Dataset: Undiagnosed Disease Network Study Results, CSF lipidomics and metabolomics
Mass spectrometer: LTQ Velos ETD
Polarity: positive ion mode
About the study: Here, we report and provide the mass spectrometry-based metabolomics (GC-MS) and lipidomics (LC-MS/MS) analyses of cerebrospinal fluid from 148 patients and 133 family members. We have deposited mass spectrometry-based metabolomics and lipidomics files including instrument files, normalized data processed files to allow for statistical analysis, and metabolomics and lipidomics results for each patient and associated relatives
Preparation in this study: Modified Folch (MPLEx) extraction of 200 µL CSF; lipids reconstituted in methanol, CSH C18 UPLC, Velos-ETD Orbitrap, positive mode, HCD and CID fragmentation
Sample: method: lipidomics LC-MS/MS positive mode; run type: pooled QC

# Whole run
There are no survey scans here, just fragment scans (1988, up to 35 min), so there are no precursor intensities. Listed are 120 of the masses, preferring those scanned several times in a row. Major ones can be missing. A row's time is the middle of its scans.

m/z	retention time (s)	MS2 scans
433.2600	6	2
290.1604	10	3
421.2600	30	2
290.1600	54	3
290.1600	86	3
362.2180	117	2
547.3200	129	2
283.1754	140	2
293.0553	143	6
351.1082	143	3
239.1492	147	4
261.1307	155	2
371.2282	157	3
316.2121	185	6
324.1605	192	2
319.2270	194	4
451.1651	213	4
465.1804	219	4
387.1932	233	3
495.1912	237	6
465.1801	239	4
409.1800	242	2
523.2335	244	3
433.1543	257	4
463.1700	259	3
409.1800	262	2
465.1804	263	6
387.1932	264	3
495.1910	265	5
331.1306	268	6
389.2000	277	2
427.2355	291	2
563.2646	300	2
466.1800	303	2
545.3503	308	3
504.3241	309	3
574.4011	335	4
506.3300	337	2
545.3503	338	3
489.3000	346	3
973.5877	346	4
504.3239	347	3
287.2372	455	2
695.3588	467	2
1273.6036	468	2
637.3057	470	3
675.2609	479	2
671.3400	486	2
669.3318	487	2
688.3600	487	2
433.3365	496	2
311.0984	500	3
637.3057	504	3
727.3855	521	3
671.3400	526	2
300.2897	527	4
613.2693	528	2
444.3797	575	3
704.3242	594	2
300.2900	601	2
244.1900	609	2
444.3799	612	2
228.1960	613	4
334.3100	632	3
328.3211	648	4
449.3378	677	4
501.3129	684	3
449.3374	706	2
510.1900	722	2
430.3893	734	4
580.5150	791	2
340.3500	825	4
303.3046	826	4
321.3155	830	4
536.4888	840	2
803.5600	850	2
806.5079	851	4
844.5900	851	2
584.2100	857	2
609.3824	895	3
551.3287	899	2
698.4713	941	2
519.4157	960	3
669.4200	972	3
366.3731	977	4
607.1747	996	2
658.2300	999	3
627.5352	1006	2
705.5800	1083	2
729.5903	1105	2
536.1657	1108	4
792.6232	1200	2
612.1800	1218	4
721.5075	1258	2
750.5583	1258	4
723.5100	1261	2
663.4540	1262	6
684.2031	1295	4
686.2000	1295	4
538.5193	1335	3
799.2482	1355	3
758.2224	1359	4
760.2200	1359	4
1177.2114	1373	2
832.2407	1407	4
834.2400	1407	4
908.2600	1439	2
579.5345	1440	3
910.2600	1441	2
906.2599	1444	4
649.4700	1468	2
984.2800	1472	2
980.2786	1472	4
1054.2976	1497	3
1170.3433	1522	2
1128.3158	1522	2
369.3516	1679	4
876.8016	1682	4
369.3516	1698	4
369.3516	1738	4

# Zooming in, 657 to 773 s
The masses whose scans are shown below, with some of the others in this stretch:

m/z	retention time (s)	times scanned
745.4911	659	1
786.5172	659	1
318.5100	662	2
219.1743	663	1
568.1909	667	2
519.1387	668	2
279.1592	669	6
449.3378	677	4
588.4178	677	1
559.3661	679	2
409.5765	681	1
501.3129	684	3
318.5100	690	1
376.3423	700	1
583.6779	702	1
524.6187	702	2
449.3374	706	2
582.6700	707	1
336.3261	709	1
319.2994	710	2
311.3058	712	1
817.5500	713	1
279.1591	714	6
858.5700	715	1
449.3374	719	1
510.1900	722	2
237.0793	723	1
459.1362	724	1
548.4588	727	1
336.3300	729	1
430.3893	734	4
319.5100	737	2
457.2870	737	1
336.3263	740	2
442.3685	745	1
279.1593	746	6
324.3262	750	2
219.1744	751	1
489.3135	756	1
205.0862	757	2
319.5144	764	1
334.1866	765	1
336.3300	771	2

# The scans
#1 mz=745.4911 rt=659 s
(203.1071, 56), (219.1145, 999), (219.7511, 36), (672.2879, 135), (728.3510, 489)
Best ion formula, uncertain: C44H65N4O6+. This ion alone may not settle the call.

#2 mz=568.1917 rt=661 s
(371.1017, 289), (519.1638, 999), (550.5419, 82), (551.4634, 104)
Likely siloxane background ion. A better scan would help confirm this.

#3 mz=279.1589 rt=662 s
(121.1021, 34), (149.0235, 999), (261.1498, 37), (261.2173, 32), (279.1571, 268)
Likely formula C16H22O4 ([M+H]+, ion C16H23O4+). Likely class: Benzene and substituted derivatives.
Peak formulas, by exact mass: 149.0235 = C8H5O3+; 279.1571 = precursor

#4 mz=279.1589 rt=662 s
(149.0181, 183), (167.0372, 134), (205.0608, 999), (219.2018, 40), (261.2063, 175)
Ion formula C16H23O4+; adduct and structure open. A better scan would help confirm this. Some main peaks are unassigned, so the spectrum may be mixed.

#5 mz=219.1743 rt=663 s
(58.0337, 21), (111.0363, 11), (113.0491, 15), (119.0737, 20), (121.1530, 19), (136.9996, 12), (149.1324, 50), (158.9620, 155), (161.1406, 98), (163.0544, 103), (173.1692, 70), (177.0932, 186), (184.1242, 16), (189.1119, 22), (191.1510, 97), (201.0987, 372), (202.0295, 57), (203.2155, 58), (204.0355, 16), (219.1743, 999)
Mass differences fit CH2O2 to 173.1692. Small ions: 149.1324 C11H17+. Formula: undetermined. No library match.

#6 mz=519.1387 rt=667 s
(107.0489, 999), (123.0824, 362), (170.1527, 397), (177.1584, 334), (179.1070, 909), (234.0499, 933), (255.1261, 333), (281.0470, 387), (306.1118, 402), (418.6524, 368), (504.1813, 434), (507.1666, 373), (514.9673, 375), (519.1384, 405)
Likely siloxane background ion. A better scan would help confirm this.

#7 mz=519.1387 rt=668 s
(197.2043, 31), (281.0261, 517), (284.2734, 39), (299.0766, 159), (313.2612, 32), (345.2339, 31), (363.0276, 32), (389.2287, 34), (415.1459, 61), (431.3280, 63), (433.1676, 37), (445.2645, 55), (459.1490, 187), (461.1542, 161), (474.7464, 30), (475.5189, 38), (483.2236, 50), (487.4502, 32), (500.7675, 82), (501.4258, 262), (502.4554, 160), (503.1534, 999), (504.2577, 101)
Likely siloxane background ion. A better scan would help confirm this.

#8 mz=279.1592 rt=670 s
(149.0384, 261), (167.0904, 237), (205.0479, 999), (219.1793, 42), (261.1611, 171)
Ion formula C16H23O4+; adduct and structure open. A better scan would help confirm this. Some main peaks are unassigned, so the spectrum may be mixed.

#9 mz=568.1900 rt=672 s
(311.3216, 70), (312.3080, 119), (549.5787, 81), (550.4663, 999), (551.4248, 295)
Likely siloxane background ion. A better scan would help confirm this.

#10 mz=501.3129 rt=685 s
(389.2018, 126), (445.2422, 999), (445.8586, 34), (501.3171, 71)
Best ion formula, uncertain: C30H46O4P+. A better scan would help confirm this. Some main peaks are unassigned, so the spectrum may be mixed.

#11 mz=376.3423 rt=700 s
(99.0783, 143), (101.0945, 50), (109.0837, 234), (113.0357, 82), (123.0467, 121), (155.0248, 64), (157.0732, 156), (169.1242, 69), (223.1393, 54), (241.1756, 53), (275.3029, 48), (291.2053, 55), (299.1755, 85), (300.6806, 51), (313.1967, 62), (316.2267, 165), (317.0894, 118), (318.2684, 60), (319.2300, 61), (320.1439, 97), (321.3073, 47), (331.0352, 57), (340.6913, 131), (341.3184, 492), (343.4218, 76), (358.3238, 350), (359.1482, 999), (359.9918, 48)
Best ion formula, uncertain: C21H46NO4+. A better scan would help confirm this. Some main peaks are unassigned, so the spectrum may be mixed.

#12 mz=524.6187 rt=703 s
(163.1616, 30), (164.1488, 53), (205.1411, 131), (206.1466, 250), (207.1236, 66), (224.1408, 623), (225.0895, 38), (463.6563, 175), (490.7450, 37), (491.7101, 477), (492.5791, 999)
Likely inorganic or metal-containing ion. A better scan would help confirm this.

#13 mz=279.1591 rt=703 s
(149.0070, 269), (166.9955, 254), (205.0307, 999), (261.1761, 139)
Ion formula C16H23O4+; adduct and structure open. A better scan would help confirm this. Some main peaks are unassigned, so the spectrum may be mixed.

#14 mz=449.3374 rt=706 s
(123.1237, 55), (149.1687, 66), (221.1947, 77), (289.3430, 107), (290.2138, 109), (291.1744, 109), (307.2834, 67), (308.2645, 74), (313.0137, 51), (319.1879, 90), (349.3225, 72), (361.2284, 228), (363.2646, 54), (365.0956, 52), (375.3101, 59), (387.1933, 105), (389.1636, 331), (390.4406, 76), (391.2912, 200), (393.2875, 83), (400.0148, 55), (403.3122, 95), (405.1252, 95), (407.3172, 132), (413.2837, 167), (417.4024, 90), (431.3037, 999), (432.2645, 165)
Best ion formula, uncertain: C26H45N2O4+. A better scan would help confirm this.

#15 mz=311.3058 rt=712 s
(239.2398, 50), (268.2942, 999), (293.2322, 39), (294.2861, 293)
Ion formula C19H39N2O+; adduct and structure open. A better scan would help confirm this. Some main peaks are unassigned, so the spectrum may be mixed.

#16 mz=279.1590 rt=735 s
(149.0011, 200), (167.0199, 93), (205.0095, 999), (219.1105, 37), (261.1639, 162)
Ion formula C16H23O4+; adduct and structure open. A better scan would help confirm this. Some main peaks are unassigned, so the spectrum may be mixed.

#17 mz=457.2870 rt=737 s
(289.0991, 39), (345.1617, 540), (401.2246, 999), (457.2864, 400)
Likely formula C28H41O3P ([M+H]+, ion C28H42O3P+).
Peak formulas, by exact mass: 345.1617 = C20H26O3P+; 401.2246 = C24H34O3P+; 457.2864 = precursor
Candidates for C28H41O3P [M+H]+, with the chance of each: 0.27 CC(C)(C)c1cc(C(C)(C)C)c2op(O)oc3c(C(C)(C)C)cc(C(C)(C)C)cc3c2c1; 0.73 none of these

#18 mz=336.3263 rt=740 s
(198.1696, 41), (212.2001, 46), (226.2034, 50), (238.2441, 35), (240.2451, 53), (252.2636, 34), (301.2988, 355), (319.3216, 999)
Ion formula C22H42NO+; adduct and structure open. A better scan would help confirm this.

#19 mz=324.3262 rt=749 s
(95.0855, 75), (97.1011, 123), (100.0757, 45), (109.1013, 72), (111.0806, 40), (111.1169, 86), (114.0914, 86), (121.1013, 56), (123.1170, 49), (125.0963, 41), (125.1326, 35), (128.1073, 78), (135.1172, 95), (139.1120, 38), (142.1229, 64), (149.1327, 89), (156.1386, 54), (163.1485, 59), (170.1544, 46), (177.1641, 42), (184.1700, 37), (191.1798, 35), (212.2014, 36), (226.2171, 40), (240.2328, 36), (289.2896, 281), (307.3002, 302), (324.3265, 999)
Likely formula C21H41NO ([M+H]+, ion C21H42NO+). Likely class: Fatty Acyls.
Peak formulas, by exact mass: 95.0855 = C7H11+; 97.1011 = C7H13+; 100.0757 = C5H10NO+; 109.1013 = C8H13+; 111.0806 = C7H11O+; 111.1169 = C8H15+; 114.0914 = C6H12NO+; 121.1013 = C9H13+; 123.1170 = C9H15+; 125.0963 = C8H13O+; 125.1326 = C9H17+; 128.1073 = C7H14NO+; 135.1172 = C10H15+; 139.1120 = C9H15O+; 142.1229 = C8H16NO+; 149.1327 = C11H17+; 156.1386 = C9H18NO+; 163.1485 = C12H19+; 170.1544 = C10H20NO+; 177.1641 = C13H21+; 184.1700 = C11H22NO+; 212.2014 = C13H26NO+; 226.2171 = C14H28NO+; 240.2328 = C15H30NO+; 289.2896 = C21H37+; 307.3002 = C21H39O+; 324.3265 = precursor

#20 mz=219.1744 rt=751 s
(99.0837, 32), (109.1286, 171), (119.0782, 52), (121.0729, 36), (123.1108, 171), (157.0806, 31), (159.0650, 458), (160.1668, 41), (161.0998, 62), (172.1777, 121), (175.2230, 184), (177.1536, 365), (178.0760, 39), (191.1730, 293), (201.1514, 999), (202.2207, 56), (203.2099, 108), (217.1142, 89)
Best ion formula, uncertain: C15H23O+. A better scan would help confirm this.

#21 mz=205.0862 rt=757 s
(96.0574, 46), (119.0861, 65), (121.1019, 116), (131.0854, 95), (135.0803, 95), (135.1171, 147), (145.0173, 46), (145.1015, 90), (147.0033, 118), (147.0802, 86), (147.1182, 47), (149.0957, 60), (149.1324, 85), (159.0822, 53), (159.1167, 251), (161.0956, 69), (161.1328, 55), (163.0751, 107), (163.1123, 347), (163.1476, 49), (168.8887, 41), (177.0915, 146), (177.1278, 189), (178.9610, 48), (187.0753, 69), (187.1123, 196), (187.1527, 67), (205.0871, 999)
Best ion formula, uncertain: C12H13O3+. A better scan would help confirm this.

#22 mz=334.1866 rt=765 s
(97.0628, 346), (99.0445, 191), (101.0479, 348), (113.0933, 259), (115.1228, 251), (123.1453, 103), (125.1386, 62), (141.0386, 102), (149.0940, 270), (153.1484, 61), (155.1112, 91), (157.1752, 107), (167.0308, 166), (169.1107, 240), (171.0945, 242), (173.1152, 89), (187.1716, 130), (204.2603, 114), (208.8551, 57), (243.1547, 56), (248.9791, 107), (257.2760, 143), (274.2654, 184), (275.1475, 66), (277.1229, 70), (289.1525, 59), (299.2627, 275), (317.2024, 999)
Small ions: 115.1228 C6H15N2+, 99.0445 C5H7O2+. Formula: undetermined. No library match.

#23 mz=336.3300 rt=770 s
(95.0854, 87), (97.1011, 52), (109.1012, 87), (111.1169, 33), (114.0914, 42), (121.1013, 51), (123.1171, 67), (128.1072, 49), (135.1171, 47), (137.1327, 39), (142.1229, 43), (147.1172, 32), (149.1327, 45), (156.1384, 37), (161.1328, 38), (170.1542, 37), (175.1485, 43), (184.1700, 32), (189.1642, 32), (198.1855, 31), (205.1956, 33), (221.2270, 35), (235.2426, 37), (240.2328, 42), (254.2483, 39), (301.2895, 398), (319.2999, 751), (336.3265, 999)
Small ions: 135.1171 C10H15+, 128.1072 C7H14NO+, 123.1171 C9H15+, 121.1013 C9H13+, 114.0914 C6H12NO+, 109.1012 C8H13+, 97.1011 C7H13+, 95.0854 C7H11+. Formula: undetermined. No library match.

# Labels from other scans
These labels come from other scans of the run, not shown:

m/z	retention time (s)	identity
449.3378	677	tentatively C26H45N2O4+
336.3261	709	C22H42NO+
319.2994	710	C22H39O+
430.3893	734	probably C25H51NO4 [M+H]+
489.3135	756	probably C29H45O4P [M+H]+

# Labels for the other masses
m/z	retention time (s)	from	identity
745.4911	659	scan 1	tentatively C44H65N4O6+
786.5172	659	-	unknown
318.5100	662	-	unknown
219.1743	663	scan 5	unknown
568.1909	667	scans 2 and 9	probably a siloxane background ion
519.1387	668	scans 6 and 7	probably a siloxane background ion
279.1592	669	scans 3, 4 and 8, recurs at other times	probably C16H22O4 [M+H]+ (perhaps background, or a peak's tail)
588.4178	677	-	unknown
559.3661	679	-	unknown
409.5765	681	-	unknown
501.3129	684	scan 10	tentatively C30H46O4P+ (the spectrum may be mixed)
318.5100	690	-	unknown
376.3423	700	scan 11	tentatively C21H46NO4+ (the spectrum may be mixed)
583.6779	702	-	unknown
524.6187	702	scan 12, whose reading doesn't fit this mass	unknown
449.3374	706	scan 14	tentatively C26H45N2O4+
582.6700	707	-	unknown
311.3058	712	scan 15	probably C19H39N2O+ (the spectrum may be mixed)
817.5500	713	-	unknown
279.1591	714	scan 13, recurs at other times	probably C16H23O4+ (the spectrum may be mixed) (perhaps background, or a peak's tail)
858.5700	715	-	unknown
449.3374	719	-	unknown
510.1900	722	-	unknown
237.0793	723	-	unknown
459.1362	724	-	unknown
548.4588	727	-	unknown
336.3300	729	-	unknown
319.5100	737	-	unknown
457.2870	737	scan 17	probably C28H41O3P [M+H]+
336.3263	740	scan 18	probably C22H42NO+
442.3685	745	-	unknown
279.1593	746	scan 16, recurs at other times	probably C16H23O4+ (the spectrum may be mixed) (perhaps background, or a peak's tail)
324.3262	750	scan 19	probably C21H41NO [M+H]+
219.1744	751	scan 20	tentatively C15H23O+
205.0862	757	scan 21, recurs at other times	tentatively C12H13O3+ (perhaps background, or a peak's tail)
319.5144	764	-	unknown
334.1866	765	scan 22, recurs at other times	unknown (perhaps background, or a peak's tail)
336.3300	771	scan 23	unknown